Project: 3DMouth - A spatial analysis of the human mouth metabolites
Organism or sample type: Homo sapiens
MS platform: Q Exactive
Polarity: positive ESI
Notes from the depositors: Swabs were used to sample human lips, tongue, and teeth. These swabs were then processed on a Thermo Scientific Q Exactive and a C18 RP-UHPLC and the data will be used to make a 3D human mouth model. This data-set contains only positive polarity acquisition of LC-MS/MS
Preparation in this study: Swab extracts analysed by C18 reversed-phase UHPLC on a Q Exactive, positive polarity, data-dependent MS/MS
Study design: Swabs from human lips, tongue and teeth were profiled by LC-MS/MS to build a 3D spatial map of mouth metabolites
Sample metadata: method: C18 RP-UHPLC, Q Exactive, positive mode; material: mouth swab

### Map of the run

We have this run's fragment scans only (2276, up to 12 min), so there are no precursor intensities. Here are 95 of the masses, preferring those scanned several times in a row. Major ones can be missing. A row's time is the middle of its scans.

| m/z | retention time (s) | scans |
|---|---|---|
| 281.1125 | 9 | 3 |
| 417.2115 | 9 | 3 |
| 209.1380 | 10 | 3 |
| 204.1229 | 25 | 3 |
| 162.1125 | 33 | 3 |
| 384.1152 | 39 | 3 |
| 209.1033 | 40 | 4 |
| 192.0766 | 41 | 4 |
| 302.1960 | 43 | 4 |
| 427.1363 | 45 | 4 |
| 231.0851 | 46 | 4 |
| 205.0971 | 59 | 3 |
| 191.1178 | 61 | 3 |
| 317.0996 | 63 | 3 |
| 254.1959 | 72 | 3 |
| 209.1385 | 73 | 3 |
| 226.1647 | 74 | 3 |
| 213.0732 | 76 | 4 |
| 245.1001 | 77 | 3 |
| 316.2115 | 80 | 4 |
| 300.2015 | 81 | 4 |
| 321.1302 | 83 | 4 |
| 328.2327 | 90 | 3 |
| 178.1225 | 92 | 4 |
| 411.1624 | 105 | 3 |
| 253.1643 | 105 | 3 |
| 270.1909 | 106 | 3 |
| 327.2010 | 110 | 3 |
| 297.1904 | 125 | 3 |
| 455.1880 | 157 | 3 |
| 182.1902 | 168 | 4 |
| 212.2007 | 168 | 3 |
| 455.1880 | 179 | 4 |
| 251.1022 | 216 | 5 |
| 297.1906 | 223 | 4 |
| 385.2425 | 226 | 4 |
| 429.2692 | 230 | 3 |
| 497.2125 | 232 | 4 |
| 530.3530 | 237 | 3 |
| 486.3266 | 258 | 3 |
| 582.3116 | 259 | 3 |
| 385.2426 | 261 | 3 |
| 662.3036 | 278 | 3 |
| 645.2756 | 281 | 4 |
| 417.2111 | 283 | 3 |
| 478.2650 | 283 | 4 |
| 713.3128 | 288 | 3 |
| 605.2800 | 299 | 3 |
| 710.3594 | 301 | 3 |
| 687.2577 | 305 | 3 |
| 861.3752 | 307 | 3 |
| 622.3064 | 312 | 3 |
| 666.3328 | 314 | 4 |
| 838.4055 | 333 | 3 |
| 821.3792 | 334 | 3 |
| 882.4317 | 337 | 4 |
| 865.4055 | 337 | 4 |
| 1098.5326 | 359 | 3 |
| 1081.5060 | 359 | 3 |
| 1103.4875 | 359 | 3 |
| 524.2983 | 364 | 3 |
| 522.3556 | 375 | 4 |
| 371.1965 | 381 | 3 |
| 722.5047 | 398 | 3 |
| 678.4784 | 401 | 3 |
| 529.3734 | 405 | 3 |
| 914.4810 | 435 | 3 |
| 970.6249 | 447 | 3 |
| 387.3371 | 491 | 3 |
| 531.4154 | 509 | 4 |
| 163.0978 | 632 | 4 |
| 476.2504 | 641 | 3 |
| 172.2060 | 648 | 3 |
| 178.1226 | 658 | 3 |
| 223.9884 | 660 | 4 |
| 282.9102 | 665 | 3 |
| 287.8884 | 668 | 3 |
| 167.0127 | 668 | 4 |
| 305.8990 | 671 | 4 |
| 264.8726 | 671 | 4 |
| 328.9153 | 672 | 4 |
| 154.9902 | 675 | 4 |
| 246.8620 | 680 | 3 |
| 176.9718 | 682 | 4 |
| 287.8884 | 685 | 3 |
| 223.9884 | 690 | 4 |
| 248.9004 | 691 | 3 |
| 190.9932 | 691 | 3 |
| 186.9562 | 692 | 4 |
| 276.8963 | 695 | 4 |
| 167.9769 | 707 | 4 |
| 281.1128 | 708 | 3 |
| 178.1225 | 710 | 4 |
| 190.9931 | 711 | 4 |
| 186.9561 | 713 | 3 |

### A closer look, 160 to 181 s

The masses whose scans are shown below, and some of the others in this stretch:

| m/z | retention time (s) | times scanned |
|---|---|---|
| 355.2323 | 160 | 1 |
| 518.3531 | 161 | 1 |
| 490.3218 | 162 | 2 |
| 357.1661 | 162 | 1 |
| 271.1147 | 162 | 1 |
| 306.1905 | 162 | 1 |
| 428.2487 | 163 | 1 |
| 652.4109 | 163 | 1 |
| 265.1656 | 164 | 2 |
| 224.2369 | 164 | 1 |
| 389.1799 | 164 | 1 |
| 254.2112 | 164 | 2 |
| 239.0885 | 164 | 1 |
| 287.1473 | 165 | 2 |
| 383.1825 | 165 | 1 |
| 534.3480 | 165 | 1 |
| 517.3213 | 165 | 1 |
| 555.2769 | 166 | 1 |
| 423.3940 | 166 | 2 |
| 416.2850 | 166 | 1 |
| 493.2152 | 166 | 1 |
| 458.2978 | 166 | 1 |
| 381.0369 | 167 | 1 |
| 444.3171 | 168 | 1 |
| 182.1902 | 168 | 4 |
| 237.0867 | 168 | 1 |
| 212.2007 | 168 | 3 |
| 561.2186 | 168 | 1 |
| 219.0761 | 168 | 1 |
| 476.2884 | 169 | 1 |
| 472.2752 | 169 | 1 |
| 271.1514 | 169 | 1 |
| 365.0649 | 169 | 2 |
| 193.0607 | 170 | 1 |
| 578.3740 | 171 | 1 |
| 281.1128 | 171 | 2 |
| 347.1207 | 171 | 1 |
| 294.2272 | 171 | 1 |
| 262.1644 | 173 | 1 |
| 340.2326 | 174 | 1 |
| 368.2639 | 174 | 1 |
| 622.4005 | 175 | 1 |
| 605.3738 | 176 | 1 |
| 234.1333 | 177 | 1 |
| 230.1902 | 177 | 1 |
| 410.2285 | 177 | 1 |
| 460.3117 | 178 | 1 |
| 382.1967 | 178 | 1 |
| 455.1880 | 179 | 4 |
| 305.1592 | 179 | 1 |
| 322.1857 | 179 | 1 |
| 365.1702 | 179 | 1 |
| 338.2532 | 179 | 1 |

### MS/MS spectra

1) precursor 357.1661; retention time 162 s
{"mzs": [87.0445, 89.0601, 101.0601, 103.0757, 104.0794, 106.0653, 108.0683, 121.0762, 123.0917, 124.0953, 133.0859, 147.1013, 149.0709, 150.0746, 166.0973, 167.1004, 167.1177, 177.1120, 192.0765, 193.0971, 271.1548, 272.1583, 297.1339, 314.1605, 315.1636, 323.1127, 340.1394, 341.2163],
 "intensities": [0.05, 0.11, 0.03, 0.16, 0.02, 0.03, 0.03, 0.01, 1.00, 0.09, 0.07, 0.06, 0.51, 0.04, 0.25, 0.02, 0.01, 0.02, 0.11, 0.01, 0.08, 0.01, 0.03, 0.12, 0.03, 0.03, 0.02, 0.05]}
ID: Best ion formula, uncertain: C17H21N6O3+. (p = 0.53).
Annotated peaks: 87.0445 C4H7O2+ | 103.0757 C5H11O2+ | 123.0917 C7H11N2+ | 147.1013 C7H15O3+ | 149.0709 C8H9N2O+ | 166.0973 C8H12N3O+ (loss of C9H9N3O2) | 192.0765 C9H10N3O2+ (loss of C8H11N3O) | 271.1548 C15H19N4O+ (loss of C2H2N2O2) | 314.1605 C16H20N5O2+ (loss of HNCO)

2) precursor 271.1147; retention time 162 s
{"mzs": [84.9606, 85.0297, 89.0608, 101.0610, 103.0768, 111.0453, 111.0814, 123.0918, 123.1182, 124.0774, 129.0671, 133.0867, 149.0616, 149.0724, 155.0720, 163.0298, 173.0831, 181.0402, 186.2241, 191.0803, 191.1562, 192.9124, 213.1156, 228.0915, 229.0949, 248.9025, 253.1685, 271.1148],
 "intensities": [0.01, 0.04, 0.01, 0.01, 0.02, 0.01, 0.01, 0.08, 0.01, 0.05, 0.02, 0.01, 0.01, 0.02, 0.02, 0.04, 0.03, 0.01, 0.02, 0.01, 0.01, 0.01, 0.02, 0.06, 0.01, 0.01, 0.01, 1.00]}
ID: Ion formula C11H20NaO6+; adduct and structure open. This ion alone may not settle the call.

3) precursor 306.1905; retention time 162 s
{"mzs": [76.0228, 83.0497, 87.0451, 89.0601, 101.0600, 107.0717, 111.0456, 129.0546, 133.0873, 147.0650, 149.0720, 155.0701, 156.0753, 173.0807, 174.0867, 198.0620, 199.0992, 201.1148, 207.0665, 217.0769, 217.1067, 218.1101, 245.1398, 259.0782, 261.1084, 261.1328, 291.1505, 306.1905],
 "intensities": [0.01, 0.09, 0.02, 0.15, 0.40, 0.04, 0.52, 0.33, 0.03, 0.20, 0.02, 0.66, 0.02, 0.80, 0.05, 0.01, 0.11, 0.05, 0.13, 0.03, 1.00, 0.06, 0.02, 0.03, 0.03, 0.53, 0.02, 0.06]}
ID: Best ion formula, uncertain: C14H28NO6+. This scan alone may not settle the call. (p = 0.66).
Annotated peaks: 83.0497 C5H7O+ | 89.0601 C4H9O2+ | 101.0600 C5H9O2+ | 129.0546 C6H9O3+ (loss of C8H19NO3) | 147.0650 C6H11O4+ (loss of C8H17NO2) | 217.1067 C10H17O5+ (loss of C4H11NO) | 261.1328 C12H21O6+ (loss of C2H7N) | 306.1905 precursor

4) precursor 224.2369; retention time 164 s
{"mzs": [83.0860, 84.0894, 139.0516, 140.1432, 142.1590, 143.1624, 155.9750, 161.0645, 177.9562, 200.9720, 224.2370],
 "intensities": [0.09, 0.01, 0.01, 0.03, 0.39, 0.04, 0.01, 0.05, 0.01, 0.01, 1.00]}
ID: Likely formula C15H29N ([M+H]+, ion C15H30N+). (p = 0.81). Likely class: Organonitrogen compounds.
Annotated peaks: 83.0860 C6H11+ (loss of C9H19N) | 140.1432 C9H18N+ (loss of C6H12) | 142.1590 C9H20N+ (loss of C6H10) | 224.2370 precursor

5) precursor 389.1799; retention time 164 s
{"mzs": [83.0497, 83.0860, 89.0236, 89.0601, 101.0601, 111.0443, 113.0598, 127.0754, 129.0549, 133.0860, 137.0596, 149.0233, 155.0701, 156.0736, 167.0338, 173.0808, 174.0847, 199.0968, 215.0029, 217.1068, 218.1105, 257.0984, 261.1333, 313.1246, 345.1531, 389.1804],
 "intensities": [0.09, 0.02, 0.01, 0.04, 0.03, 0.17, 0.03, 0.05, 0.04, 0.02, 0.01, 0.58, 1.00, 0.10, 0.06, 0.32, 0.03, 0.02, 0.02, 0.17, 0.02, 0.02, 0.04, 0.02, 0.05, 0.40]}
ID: [M+H]+ of C18H28O9; best candidate, uncertain: 1,4,7,14,17-pentaoxacyclotricosane-8,13,18,23-tetrone, O=C1CCCCC(=O)OCCOC(=O)CCCCC(=O)OCCOCCO1. (p = 0.65).
Candidates for C18H28O9 [M+H]+, with the chance of each: 65% 1,4,7,14,17-pentaoxacyclotricosane-8,13,18,23-tetrone, O=C1CCCCC(=O)OCCOC(=O)CCCCC(=O)OCCOCCO1 | 35% other
Annotated peaks: 83.0497 C5H7O+ | 111.0443 C6H7O2+ | 127.0754 C7H11O2+ | 149.0233 C8H5O3+ | 167.0338 C8H7O4+ | 217.1068 C10H17O5+ (loss of C8H12O4) | 261.1333 C12H21O6+ (loss of C6H8O3) | 389.1804 precursor

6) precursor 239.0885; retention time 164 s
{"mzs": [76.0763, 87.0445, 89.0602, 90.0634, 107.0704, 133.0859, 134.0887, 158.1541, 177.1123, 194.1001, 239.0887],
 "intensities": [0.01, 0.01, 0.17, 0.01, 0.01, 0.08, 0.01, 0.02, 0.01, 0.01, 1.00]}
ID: Small ions: 89.0602 C4H9O2+, 87.0445 C4H7O2+.

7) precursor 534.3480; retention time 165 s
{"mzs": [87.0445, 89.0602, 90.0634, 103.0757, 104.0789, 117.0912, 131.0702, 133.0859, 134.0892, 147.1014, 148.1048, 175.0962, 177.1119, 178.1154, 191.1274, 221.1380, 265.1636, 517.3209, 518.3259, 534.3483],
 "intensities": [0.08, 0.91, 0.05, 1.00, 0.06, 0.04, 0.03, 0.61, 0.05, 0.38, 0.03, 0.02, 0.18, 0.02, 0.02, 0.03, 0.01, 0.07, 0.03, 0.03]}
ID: Likely COCCOCCOCCOCCOCCOCCOCCOCCOCCOCCOCCO (C23H48O12, [M+NH4]+). (p = 0.77).
Candidates for C23H48O12 [M+NH4]+, with the chance of each: 77% COCCOCCOCCOCCOCCOCCOCCOCCOCCOCCOCCO | 23% other
Annotated peaks: 87.0445 C4H7O2+ | 89.0602 C4H9O2+ | 103.0757 C5H11O2+ (*CCOCCOC) | 147.1014 C7H15O3+ (*CCOCCOCCOC) | 177.1119 C8H17O4+ | 517.3209 C23H49O12+ (loss of NH3) | 534.3483 precursor

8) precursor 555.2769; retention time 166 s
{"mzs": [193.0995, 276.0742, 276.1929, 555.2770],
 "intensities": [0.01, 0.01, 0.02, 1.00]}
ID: Comes out with scan 7, and the two masses fit one molecule, C23H48O12, as [M+NH4]+ there and [M+K]+ here. [M+K]+ of C23H48O12; best candidate, uncertain: COCCOCCOCCOCCOCCOCCOCCOCCOCCOCCOCCO. This ion alone may not settle the call. (p = 0.62).
Annotated peaks: 193.0995 C10H18KO+ | 555.2770 precursor

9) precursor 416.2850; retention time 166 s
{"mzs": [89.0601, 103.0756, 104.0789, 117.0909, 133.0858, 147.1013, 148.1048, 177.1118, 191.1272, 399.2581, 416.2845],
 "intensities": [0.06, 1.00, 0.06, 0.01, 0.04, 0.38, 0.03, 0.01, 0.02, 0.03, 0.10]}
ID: Likely COCCOCCOCCOCCOCCOCCOCCOCCOC (C18H38O9, [M+NH4]+). (p = 0.79).
Candidates for C18H38O9 [M+NH4]+, with the chance of each: 79% COCCOCCOCCOCCOCCOCCOCCOCCOC | 21% other
Annotated peaks: 89.0601 C4H9O2+ (*COCCOC) | 103.0756 C5H11O2+ (*CCOCCOC) | 147.1013 C7H15O3+ (*CCOCCOCCOC) | 416.2845 precursor

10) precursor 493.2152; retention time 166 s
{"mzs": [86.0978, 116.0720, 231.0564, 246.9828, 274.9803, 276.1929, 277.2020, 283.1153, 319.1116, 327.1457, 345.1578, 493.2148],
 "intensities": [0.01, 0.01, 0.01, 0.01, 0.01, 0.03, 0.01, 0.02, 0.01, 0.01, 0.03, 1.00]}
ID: Likely formula C22H34N2O9 ([M+Na]+, ion C22H34N2NaO9+). This ion alone may not settle the call. (p = 0.88).
Annotated peaks: 276.1929 C15H27NNaO2+ | 277.2020 C14H29O5+ | 319.1116 C10H20N2NaO8+ (loss of C12H14O) | 327.1457 C16H23O7+ (loss of C6H11N2NaO2) | 493.2148 precursor

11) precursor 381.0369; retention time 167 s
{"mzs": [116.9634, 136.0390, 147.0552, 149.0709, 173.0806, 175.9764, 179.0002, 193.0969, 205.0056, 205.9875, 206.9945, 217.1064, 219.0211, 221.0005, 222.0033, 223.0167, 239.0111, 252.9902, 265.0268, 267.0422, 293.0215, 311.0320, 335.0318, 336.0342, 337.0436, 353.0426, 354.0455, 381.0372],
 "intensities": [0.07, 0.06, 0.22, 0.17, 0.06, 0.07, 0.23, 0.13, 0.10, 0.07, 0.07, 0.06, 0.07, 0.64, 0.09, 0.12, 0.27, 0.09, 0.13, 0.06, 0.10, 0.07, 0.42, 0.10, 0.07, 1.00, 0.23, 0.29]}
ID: Reads as metal adduct ion. (p = 0.66)

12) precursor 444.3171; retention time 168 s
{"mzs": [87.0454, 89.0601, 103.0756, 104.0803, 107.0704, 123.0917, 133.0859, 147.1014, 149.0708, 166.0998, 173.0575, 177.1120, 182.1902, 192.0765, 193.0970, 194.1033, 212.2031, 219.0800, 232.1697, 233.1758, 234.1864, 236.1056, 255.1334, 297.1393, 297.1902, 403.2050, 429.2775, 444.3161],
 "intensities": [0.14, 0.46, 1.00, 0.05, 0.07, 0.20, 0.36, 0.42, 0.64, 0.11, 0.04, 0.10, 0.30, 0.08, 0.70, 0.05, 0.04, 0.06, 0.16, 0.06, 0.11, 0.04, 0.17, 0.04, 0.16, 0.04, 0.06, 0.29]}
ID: Best ion formula, uncertain: C20H46NO9+. (p = 0.65).
Annotated peaks: 89.0601 C4H9O2+ | 103.0756 C5H11O2+ | 107.0704 C4H11O3+ | 147.1014 C7H15O3+ | 166.0998 C10H14O2+• | 177.1120 C8H17O4+ | 182.1902 C12H24N+ | 232.1697 C15H22NO+ | 234.1864 C15H24NO+ | 297.1902 C13H29O7+ (loss of C7H17NO2) | 444.3161 precursor

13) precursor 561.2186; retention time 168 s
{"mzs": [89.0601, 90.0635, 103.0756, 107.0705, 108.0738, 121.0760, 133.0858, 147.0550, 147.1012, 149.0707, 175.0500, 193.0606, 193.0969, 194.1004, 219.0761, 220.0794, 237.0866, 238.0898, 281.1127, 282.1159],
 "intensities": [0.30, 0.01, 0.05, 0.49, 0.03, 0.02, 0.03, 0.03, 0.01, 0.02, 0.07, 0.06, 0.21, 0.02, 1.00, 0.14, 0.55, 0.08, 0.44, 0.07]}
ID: Small ions: 107.0705 C4H11O3+, 103.0756 C5H11O2+, 89.0601 C4H9O2+.

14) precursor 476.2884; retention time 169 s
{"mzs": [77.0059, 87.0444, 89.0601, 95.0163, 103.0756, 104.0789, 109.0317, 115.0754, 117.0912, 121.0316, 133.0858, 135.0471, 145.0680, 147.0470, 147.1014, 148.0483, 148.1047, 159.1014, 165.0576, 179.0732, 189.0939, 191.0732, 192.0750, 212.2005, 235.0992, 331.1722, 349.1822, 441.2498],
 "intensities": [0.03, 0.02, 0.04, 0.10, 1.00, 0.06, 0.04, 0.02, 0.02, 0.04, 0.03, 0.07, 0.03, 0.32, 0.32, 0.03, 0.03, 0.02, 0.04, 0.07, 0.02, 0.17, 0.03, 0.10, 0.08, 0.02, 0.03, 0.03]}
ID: Best ion formula, uncertain: C20H46NO9S+. (p = 0.69).
Annotated peaks: 95.0163 C2H7O2S+ | 103.0756 C5H11O2+ | 121.0316 C4H9O2S+ | 135.0471 C5H11O2S+ | 147.0470 C6H11O2S+ | 147.1014 C7H15O3+ | 212.2005 C13H26NO+

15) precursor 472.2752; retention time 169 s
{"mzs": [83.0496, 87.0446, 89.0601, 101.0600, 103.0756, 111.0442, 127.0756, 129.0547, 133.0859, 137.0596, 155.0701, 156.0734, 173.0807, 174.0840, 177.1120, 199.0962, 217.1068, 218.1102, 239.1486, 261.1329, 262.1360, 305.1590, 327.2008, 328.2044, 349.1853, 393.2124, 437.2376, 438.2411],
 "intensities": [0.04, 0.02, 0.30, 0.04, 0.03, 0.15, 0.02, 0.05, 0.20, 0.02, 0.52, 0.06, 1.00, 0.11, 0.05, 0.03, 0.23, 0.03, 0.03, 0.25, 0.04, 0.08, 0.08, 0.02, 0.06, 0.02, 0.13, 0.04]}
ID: [M+NH4]+ of C20H38O11; a weak lead is O=C(O)CCCCC(=O)OCCOCCOCCOCCOCCOCCOCCO or something close to it. (p = 0.51).
Candidates for C20H38O11 [M+NH4]+, with the chance of each: 42% O=C(O)CCCCC(=O)OCCOCCOCCOCCOCCOCCOCCO | 58% other
Annotated peaks: 83.0496 C5H7O+ | 89.0601 C4H9O2+ | 101.0600 C5H9O2+ | 111.0442 C6H7O2+ | 129.0547 C6H9O3+ | 177.1120 C8H17O4+ | 217.1068 C10H17O5+ | 327.2008 C14H31O8+ (loss of C6H11NO3) | 437.2376 C20H37O10+ (loss of H2O + NH3)

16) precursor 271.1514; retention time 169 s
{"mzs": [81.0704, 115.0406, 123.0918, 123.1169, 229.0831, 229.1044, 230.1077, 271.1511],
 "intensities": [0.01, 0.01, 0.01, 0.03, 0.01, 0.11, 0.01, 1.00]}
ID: Likely formula C12H24O5 ([M+Na]+, ion C12H24NaO5+). This ion alone may not settle the call. (p = 0.84).
Annotated peaks: 81.0704 C6H9+ | 123.1169 C9H15+ | 229.1044 C9H18NaO5+ (loss of C3H6) | 271.1511 precursor

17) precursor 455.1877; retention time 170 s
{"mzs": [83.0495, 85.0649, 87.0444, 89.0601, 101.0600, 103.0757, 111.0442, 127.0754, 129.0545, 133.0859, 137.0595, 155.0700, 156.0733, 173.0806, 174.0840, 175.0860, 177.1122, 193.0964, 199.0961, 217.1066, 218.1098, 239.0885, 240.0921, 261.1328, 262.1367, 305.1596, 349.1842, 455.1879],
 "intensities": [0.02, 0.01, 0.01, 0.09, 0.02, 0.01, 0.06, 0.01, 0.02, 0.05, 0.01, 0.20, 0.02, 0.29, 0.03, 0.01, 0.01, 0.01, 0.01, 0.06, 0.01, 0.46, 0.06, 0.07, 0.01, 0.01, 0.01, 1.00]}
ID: [2M+Na]+ of C10H16O5; best candidate, uncertain: Lactone G (AA-DEG), O=C1CCCCC(=O)OCCOCCO1. This ion alone may not settle the call. (p = 0.58).
Annotated peaks: 89.0601 C4H9O2+ | 111.0442 C6H7O2+ | 217.1066 C10H17O5+ | 239.0885 C10H16NaO5+ | 455.1879 precursor

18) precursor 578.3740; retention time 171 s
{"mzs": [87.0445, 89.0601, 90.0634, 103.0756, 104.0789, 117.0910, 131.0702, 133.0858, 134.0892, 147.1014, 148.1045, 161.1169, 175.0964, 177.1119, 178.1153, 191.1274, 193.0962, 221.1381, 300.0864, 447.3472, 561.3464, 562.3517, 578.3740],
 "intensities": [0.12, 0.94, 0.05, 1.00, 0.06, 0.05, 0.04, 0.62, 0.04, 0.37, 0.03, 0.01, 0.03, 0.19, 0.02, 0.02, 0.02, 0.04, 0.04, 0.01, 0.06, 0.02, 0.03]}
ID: Likely COCCOCCOCCOCCOCCOCCOCCOCCOCCOCCOCCOCCO (C25H52O13, [M+NH4]+). (p = 0.70).
Candidates for C25H52O13 [M+NH4]+, with the chance of each: 70% COCCOCCOCCOCCOCCOCCOCCOCCOCCOCCOCCOCCO | 30% other
Annotated peaks: 87.0445 C4H7O2+ | 89.0601 C4H9O2+ | 103.0756 C5H11O2+ (*CCOCCOC) | 117.0910 C6H13O2+ | 147.1014 C7H15O3+ (*CCOCCOCCOC) | 177.1119 C8H17O4+ | 561.3464 C25H53O13+ (loss of NH3) | 578.3740 precursor

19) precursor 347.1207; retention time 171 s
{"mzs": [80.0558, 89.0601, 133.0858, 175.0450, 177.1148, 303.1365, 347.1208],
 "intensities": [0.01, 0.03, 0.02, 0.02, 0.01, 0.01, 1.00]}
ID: Small ions: 89.0601 C4H9O2+. Formula candidates: C15H18F3N2O4+, score 0.09.

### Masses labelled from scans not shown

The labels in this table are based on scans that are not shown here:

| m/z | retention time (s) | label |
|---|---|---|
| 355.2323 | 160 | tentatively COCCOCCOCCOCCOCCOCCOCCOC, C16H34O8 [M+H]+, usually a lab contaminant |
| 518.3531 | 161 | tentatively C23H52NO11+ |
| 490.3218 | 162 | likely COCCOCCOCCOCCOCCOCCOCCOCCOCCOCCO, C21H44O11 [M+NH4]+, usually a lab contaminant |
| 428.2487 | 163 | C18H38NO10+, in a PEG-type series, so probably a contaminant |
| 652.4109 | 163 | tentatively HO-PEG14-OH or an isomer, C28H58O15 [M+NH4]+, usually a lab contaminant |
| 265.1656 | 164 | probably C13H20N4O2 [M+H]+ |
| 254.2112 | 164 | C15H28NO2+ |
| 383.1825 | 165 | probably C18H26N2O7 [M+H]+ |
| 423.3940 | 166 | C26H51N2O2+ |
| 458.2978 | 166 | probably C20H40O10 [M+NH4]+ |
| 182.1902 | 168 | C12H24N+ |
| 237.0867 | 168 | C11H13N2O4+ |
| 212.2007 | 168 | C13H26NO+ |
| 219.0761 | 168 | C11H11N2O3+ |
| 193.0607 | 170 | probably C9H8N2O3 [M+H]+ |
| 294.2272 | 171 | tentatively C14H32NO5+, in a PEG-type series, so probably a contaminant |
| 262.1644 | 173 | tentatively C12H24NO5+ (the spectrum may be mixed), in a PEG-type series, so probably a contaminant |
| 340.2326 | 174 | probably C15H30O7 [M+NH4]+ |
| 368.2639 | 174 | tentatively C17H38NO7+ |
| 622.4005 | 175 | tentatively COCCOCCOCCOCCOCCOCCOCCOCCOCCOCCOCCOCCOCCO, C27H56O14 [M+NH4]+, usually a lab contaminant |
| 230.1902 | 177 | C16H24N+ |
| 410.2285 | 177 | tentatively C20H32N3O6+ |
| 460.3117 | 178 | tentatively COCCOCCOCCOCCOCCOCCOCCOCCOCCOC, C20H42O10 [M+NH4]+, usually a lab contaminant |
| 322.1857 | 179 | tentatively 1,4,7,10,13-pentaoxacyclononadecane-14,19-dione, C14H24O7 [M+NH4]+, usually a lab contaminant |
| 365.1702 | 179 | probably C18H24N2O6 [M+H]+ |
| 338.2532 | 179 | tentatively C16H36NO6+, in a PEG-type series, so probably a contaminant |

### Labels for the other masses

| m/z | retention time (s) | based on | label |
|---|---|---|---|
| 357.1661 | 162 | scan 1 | tentatively C17H21N6O3+ |
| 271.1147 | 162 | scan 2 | probably C11H20NaO6+ |
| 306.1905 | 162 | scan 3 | tentatively C14H28NO6+, in a PEG-type series, so probably a contaminant |
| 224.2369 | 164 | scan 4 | probably C15H29N [M+H]+ |
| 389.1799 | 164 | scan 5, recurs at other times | tentatively 1,4,7,14,17-pentaoxacyclotricosane-8,13,18,23-tetrone, C18H28O9 [M+H]+, usually a lab contaminant (perhaps background, or a peak's tail) |
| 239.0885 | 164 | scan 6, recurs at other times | unknown (perhaps background, or a peak's tail) |
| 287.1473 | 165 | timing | probably [M+Na]+ of the molecule that gives 265.1656 (C13H20N4O2) |
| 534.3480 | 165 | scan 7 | likely COCCOCCOCCOCCOCCOCCOCCOCCOCCOCCOCCO, C23H48O12 [M+NH4]+, usually a lab contaminant |
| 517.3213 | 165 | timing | probably [M+H]+ of the molecule that gives 534.3480 (likely COCCOCCOCCOCCOCCOCCOCCOCCOCCOCCOCCO), usually a lab contaminant |
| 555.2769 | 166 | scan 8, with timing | probably [M+K]+ of the molecule that gives 534.3480 (likely COCCOCCOCCOCCOCCOCCOCCOCCOCCOCCOCCO), usually a lab contaminant |
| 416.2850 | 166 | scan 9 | likely COCCOCCOCCOCCOCCOCCOCCOCCOC, C18H38O9 [M+NH4]+, usually a lab contaminant |
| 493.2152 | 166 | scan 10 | probably C22H34N2O9 [M+Na]+ |
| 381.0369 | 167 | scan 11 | probably a metal adduct ion |
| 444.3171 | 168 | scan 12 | tentatively C20H46NO9+ |
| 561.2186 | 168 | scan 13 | unknown |
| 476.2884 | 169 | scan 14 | tentatively C20H46NO9S+ |
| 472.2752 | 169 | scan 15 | tentatively O=C(O)CCCCC(=O)OCCOCCOCCOCCOCCOCCOCCO or an isomer, C20H38O11 [M+NH4]+, usually a lab contaminant |
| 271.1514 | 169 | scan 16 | probably C12H24O5 [M+Na]+, in a PEG-type series, so probably a contaminant |
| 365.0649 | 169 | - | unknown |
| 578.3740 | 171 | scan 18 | likely COCCOCCOCCOCCOCCOCCOCCOCCOCCOCCOCCOCCO, C25H52O13 [M+NH4]+, usually a lab contaminant |
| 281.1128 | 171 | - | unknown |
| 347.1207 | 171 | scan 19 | unknown |
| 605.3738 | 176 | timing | probably [M+H]+ of the molecule that gives 622.4005 (tentatively COCCOCCOCCOCCOCCOCCOCCOCCOCCOCCOCCOCCOCCO), usually a lab contaminant |
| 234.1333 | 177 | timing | probably [M+NH4]+ of the molecule that gives 455.1880 (tentatively Lactone G (AA-DEG)), usually a lab contaminant |
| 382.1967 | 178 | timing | probably [M+NH4]+ of the molecule that gives 365.1702 (C18H24N2O6) |
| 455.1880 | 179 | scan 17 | tentatively Lactone G (AA-DEG), C10H16O5 [2M+Na]+, usually a lab contaminant |
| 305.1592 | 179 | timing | probably [M+H]+ of the molecule that gives 322.1857 (C14H24O7), usually a lab contaminant |

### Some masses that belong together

- At 164 s, 2 masses probably come from one molecule, C13H20N4O2: 265.1656 [M+H]+ and 287.1473 [M+Na]+.
- At 165 s, 3 masses probably come from one molecule, likely COCCOCCOCCOCCOCCOCCOCCOCCOCCOCCOCCO (C23H48O12), usually a lab contaminant: 534.3480 [M+NH4]+, 517.3213 [M+H]+ and 555.2769 [M+K]+.
- At 175 s, 2 masses probably come from one molecule, tentatively COCCOCCOCCOCCOCCOCCOCCOCCOCCOCCOCCOCCOCCO (C27H56O14), usually a lab contaminant: 622.4005 [M+NH4]+ and 605.3738 [M+H]+.
- At 179 s, 2 masses probably come from one molecule, tentatively Lactone G (AA-DEG) (C10H16O5), usually a lab contaminant: 455.1880 [2M+Na]+ and 234.1333 [M+NH4]+.
- At 179 s, 2 masses probably come from one molecule, tentatively 1,4,7,10,13-pentaoxacyclononadecane-14,19-dione (C14H24O7), usually a lab contaminant: 322.1857 [M+NH4]+ and 305.1592 [M+H]+.
- At 179 s, 2 masses probably come from one molecule, C18H24N2O6: 365.1702 [M+H]+ and 382.1967 [M+NH4]+.